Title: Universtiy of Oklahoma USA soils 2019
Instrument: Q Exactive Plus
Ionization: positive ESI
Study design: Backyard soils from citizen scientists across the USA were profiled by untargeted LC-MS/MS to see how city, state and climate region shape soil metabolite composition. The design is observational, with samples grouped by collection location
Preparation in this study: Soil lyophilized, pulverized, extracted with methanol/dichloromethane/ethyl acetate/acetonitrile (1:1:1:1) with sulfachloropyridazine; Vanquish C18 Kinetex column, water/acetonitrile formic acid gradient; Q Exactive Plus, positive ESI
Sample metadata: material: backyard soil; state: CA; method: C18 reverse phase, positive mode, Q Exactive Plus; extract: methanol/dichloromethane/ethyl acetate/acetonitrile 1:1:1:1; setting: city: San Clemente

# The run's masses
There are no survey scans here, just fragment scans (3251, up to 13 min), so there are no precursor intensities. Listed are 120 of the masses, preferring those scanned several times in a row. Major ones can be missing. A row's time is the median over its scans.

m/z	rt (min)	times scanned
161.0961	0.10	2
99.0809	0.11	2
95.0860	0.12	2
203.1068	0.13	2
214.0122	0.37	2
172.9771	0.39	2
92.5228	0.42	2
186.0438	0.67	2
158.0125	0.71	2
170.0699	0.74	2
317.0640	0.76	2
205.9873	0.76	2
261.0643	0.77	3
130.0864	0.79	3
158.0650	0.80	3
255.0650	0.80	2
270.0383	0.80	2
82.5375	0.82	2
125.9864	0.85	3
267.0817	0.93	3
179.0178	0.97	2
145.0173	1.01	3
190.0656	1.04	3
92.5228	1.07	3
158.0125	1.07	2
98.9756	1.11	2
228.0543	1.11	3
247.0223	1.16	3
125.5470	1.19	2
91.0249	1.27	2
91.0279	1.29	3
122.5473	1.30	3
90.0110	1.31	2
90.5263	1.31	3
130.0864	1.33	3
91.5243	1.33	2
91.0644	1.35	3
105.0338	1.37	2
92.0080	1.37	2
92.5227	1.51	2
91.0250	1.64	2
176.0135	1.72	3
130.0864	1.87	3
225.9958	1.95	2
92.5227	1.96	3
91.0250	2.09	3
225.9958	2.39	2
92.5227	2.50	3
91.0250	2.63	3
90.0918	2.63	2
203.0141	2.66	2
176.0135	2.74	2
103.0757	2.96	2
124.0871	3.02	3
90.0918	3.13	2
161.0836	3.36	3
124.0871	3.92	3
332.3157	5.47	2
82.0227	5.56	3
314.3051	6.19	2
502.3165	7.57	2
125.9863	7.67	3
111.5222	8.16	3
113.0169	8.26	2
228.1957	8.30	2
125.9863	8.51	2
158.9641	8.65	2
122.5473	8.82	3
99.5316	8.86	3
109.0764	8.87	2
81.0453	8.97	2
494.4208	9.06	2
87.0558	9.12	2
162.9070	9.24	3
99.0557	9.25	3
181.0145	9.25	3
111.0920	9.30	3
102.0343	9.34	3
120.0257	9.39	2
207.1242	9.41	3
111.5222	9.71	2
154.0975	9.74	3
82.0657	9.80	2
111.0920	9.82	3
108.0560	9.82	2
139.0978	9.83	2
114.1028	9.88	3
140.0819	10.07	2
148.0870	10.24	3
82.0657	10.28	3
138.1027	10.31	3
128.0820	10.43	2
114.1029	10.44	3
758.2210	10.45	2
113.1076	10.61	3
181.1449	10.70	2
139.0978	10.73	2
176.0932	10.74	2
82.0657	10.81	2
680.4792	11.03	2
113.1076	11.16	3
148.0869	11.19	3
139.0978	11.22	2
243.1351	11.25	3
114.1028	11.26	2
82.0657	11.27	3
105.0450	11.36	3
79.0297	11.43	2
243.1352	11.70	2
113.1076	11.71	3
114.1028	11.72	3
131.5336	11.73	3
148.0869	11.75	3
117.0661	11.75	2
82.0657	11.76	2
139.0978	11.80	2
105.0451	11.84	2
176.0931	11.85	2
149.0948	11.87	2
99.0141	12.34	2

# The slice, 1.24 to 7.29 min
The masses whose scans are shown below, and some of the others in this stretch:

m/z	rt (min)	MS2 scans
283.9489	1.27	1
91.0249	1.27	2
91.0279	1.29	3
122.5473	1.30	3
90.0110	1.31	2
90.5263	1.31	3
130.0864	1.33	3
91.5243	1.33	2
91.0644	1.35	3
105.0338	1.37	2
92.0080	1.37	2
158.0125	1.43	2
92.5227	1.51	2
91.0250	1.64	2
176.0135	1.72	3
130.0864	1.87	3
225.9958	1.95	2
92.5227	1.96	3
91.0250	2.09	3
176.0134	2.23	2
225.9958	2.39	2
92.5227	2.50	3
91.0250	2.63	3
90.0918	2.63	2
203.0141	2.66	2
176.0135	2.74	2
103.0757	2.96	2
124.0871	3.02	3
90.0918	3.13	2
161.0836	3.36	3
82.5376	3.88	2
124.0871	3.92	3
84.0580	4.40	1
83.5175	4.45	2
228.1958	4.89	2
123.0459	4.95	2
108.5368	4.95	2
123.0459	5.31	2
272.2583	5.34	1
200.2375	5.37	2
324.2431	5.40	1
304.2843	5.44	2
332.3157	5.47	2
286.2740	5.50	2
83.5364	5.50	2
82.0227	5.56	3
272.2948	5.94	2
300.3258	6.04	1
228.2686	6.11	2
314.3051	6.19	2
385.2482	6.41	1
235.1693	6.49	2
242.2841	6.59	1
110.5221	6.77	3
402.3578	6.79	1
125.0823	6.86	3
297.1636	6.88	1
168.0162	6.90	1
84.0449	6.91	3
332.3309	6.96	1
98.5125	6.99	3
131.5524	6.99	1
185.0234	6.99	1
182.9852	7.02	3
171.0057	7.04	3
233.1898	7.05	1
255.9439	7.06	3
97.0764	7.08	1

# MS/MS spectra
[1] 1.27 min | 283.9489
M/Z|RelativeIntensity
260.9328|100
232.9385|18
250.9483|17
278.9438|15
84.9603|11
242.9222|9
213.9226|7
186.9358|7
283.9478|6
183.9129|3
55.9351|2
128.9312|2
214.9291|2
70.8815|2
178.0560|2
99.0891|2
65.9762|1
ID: Likely inorganic or metal-containing ion.

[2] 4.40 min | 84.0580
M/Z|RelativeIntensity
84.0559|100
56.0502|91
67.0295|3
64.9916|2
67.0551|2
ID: Likely formula C3H5N3 ([M+H]+, ion C3H6N3+).

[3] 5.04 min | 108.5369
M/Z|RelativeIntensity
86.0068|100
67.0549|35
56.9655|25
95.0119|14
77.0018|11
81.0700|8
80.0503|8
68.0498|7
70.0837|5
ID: Unknown.

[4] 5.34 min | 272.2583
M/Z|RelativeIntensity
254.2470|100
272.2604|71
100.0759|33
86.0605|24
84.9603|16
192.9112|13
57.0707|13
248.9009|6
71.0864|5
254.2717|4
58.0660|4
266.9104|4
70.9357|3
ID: Composition C16H34NO2+; not identified further. A better scan would help confirm this.

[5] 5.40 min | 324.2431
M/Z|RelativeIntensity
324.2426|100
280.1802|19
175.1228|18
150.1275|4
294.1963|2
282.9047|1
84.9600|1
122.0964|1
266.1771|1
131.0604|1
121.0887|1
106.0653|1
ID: Composition C21H30N3+; not identified further.
Fragment ions: 122.0964 = C8H12N+; 150.1275 = C10H16N+; 175.1228 = C11H15N2+; 280.1802 = C18H22N3+; 294.1963 = C19H24N3+; 324.2426 = C21H30N3+ (precursor)

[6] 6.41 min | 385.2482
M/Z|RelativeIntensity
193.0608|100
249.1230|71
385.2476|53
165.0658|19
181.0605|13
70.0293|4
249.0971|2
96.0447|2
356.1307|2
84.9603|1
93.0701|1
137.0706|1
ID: Formula candidates: C23H33N2O3+, score 0.87. The first would be C23H32N2O3 as [M+H]+. If C23H33N2O3+: assigned product ions: 249.1230 C13H17N2O3+, 193.0608 C9H9N2O3+, 181.0605 C8H9N2O3+, 165.0658 C8H9N2O2+, 70.0293 C3H4NO+.

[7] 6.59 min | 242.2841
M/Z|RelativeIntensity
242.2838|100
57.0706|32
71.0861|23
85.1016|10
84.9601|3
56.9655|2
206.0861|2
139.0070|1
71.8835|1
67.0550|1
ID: Composition C16H36N+; not identified further. Class: Organonitrogen compounds.
Fragment ions: 57.0706 = C4H9+; 71.0861 = C5H11+; 85.1016 = C6H13+; 242.2838 = C16H36N+ (precursor)

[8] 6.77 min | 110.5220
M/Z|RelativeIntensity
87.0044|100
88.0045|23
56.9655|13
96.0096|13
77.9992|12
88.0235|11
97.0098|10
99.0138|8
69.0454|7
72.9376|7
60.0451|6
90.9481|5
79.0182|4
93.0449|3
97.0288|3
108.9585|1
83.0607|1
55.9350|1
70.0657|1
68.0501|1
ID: No annotation.

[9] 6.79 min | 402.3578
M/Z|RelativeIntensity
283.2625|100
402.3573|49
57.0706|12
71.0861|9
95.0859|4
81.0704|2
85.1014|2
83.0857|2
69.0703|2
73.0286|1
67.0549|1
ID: Composition C23H48NO4+; not identified further.

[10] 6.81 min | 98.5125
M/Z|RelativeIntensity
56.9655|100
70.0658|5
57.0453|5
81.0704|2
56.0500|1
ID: Unknown.

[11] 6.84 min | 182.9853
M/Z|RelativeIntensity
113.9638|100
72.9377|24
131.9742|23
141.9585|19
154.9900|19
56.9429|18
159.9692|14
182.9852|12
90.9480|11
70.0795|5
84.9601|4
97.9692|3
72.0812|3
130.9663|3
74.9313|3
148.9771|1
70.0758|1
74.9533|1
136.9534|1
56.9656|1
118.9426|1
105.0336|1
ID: Likely inorganic or metal-containing ion.

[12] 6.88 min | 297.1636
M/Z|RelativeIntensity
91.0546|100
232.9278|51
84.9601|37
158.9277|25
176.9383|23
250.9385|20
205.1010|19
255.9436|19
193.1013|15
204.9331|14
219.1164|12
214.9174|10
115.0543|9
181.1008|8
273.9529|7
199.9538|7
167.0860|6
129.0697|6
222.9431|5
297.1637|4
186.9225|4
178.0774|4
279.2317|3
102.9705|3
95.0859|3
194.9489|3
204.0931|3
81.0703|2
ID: Composition C23H21+; not identified further. A better scan would help confirm this. Some main peaks are unassigned, so the spectrum may be mixed.

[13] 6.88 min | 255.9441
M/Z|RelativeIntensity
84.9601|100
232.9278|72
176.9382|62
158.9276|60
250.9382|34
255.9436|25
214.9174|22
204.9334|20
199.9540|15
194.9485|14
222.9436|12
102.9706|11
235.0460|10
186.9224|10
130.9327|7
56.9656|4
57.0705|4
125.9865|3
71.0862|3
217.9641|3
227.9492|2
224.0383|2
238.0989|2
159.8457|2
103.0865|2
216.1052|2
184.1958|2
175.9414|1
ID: Likely inorganic or metal-containing ion.

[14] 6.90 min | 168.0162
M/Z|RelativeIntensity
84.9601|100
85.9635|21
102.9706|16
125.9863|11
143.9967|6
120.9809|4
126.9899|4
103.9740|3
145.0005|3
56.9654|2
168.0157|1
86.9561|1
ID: Likely inorganic or metal-containing ion.

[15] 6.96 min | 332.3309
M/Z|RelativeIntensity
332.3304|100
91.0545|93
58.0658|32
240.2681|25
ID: [M]+ of C23H42N; probably Benzyl-dimethyl-tetradecylammonium, CCCCCCCCCCCCCC[N+](C)(C)Cc1ccccc1 or a near isomer. Class: Benzene and substituted derivatives.
Fragment ions: 58.0658 = C3H8N+; 91.0545 = C7H7+; 240.2681 = C16H34N+; 332.3304 = C23H42N+ (precursor)

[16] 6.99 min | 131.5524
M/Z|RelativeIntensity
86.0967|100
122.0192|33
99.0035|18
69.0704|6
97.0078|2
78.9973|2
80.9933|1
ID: No confident match or formula.

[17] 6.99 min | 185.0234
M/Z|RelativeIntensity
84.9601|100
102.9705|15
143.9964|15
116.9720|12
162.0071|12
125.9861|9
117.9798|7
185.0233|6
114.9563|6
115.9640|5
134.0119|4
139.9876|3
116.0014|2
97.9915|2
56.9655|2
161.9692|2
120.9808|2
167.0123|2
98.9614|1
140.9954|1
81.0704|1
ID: Reads as calcium adduct ion (CaC5H9N2O3+).

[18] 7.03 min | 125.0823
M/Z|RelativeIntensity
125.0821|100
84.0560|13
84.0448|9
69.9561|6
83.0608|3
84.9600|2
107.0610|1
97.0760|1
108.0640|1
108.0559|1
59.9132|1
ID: Composition C5H9N4+; not identified further.

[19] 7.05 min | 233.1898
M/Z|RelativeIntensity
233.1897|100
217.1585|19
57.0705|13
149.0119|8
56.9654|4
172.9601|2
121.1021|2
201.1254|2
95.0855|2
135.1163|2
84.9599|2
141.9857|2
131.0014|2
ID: Likely formula C16H24O ([M+H]+, ion C16H25O+).
Structure candidates for C16H24O [M+H]+, most likely first: 1-(3,5-ditert-butylphenyl)ethanone, CC(=O)c1cc(C(C)(C)C)cc(C(C)(C)C)c1 8%; 2,6-ditert-butyl-4-ethenylphenol, C=Cc1cc(C(C)(C)C)c(O)c(C(C)(C)C)c1 8%; none of these 84%
Fragment ions: 57.0705 = C4H9+; 95.0855 = C7H11+; 121.1021 = C9H13+; 135.1163 = C10H15+; 217.1585 = C15H21O+; 233.1897 = C16H25O+ (precursor)

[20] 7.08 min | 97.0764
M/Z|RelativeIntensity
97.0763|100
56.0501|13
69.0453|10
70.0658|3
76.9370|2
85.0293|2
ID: Best ion formula, uncertain: C5H9N2+.
Fragment ions: 56.0501 = C3H6N+; 69.0453 = C3H5N2+; 70.0658 = C4H8N+; 97.0763 = C5H9N2+ (precursor)

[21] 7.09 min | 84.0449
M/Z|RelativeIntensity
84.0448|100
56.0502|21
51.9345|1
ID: Likely formula C4H5NO ([M+H]+, ion C4H6NO+).
Fragment ions: 56.0502 = C3H6N+; 84.0448 = C4H6NO+ (precursor)

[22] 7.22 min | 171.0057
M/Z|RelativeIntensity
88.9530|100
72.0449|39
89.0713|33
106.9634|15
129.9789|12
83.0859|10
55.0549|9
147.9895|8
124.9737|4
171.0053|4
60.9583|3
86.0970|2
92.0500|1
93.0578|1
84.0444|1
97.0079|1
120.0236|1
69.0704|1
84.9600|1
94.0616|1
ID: Best ion formula, uncertain: C8H4NaO3+. Another ion of the same compound would help confirm this. Some main peaks are unassigned, so the spectrum may be mixed.

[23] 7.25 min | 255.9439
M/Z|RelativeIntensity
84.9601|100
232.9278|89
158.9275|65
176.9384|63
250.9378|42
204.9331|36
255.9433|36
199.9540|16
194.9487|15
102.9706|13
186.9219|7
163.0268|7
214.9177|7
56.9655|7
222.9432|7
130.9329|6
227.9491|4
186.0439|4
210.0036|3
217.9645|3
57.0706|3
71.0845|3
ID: Likely inorganic or metal-containing ion.

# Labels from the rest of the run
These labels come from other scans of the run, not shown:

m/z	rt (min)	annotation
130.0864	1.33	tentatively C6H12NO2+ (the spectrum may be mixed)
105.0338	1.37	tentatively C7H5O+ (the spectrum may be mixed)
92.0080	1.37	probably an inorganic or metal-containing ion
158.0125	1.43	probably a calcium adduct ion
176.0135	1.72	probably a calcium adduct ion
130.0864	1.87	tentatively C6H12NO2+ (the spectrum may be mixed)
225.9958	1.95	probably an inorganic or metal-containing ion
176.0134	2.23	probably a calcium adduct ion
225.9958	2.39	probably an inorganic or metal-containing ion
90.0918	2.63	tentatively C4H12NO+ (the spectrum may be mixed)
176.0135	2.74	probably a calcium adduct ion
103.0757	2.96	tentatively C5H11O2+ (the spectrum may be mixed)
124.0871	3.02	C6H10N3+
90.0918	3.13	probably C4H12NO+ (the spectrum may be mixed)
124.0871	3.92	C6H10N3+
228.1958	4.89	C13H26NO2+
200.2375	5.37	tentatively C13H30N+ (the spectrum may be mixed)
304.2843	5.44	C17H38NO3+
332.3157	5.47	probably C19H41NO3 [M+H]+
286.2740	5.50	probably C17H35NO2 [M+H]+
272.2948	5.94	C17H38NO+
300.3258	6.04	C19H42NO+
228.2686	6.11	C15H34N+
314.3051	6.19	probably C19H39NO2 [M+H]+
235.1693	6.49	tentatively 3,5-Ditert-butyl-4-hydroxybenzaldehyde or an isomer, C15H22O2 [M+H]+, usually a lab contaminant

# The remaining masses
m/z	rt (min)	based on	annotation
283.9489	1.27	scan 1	probably an inorganic or metal-containing ion
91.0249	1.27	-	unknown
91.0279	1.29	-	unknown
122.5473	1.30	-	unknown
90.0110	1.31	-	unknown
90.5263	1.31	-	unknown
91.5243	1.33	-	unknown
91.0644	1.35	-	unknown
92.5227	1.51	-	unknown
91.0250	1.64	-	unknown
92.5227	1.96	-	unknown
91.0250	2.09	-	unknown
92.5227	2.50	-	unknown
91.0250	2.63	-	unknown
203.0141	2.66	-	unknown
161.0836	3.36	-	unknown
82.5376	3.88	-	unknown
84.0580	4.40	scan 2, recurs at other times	probably C3H5N3 [M+H]+ (perhaps background, or a peak's tail)
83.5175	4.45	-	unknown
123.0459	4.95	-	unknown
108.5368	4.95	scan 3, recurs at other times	unknown (perhaps background, or a peak's tail)
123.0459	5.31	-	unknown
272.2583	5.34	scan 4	probably C16H34NO2+
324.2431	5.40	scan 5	C21H30N3+
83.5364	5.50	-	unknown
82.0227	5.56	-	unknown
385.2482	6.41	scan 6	unknown
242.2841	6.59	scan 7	C16H36N+
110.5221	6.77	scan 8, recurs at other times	unknown (perhaps background, or a peak's tail)
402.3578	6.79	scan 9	probably C23H48NO4+
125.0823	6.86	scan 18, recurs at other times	probably C5H9N4+ (perhaps background, or a peak's tail)
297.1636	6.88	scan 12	probably C23H21+ (the spectrum may be mixed)
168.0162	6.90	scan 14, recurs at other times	probably an inorganic or metal-containing ion (perhaps background, or a peak's tail)
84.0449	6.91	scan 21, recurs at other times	probably C4H5NO [M+H]+ (perhaps background, or a peak's tail)
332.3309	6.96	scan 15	likely Benzyl-dimethyl-tetradecylammonium or an isomer, C23H42N [M]+, usually a lab contaminant
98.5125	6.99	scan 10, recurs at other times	unknown (perhaps background, or a peak's tail)
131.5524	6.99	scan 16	unknown
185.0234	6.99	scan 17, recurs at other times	probably a calcium adduct ion (perhaps background, or a peak's tail)
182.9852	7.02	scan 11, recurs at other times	probably an inorganic or metal-containing ion (perhaps background, or a peak's tail)
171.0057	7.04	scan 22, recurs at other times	tentatively C8H4NaO3+ (the spectrum may be mixed) (perhaps background, or a peak's tail)
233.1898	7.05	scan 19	probably C16H24O [M+H]+
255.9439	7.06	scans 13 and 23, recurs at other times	probably an inorganic or metal-containing ion (perhaps background, or a peak's tail)
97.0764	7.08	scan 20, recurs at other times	tentatively C5H9N2+ (perhaps background, or a peak's tail)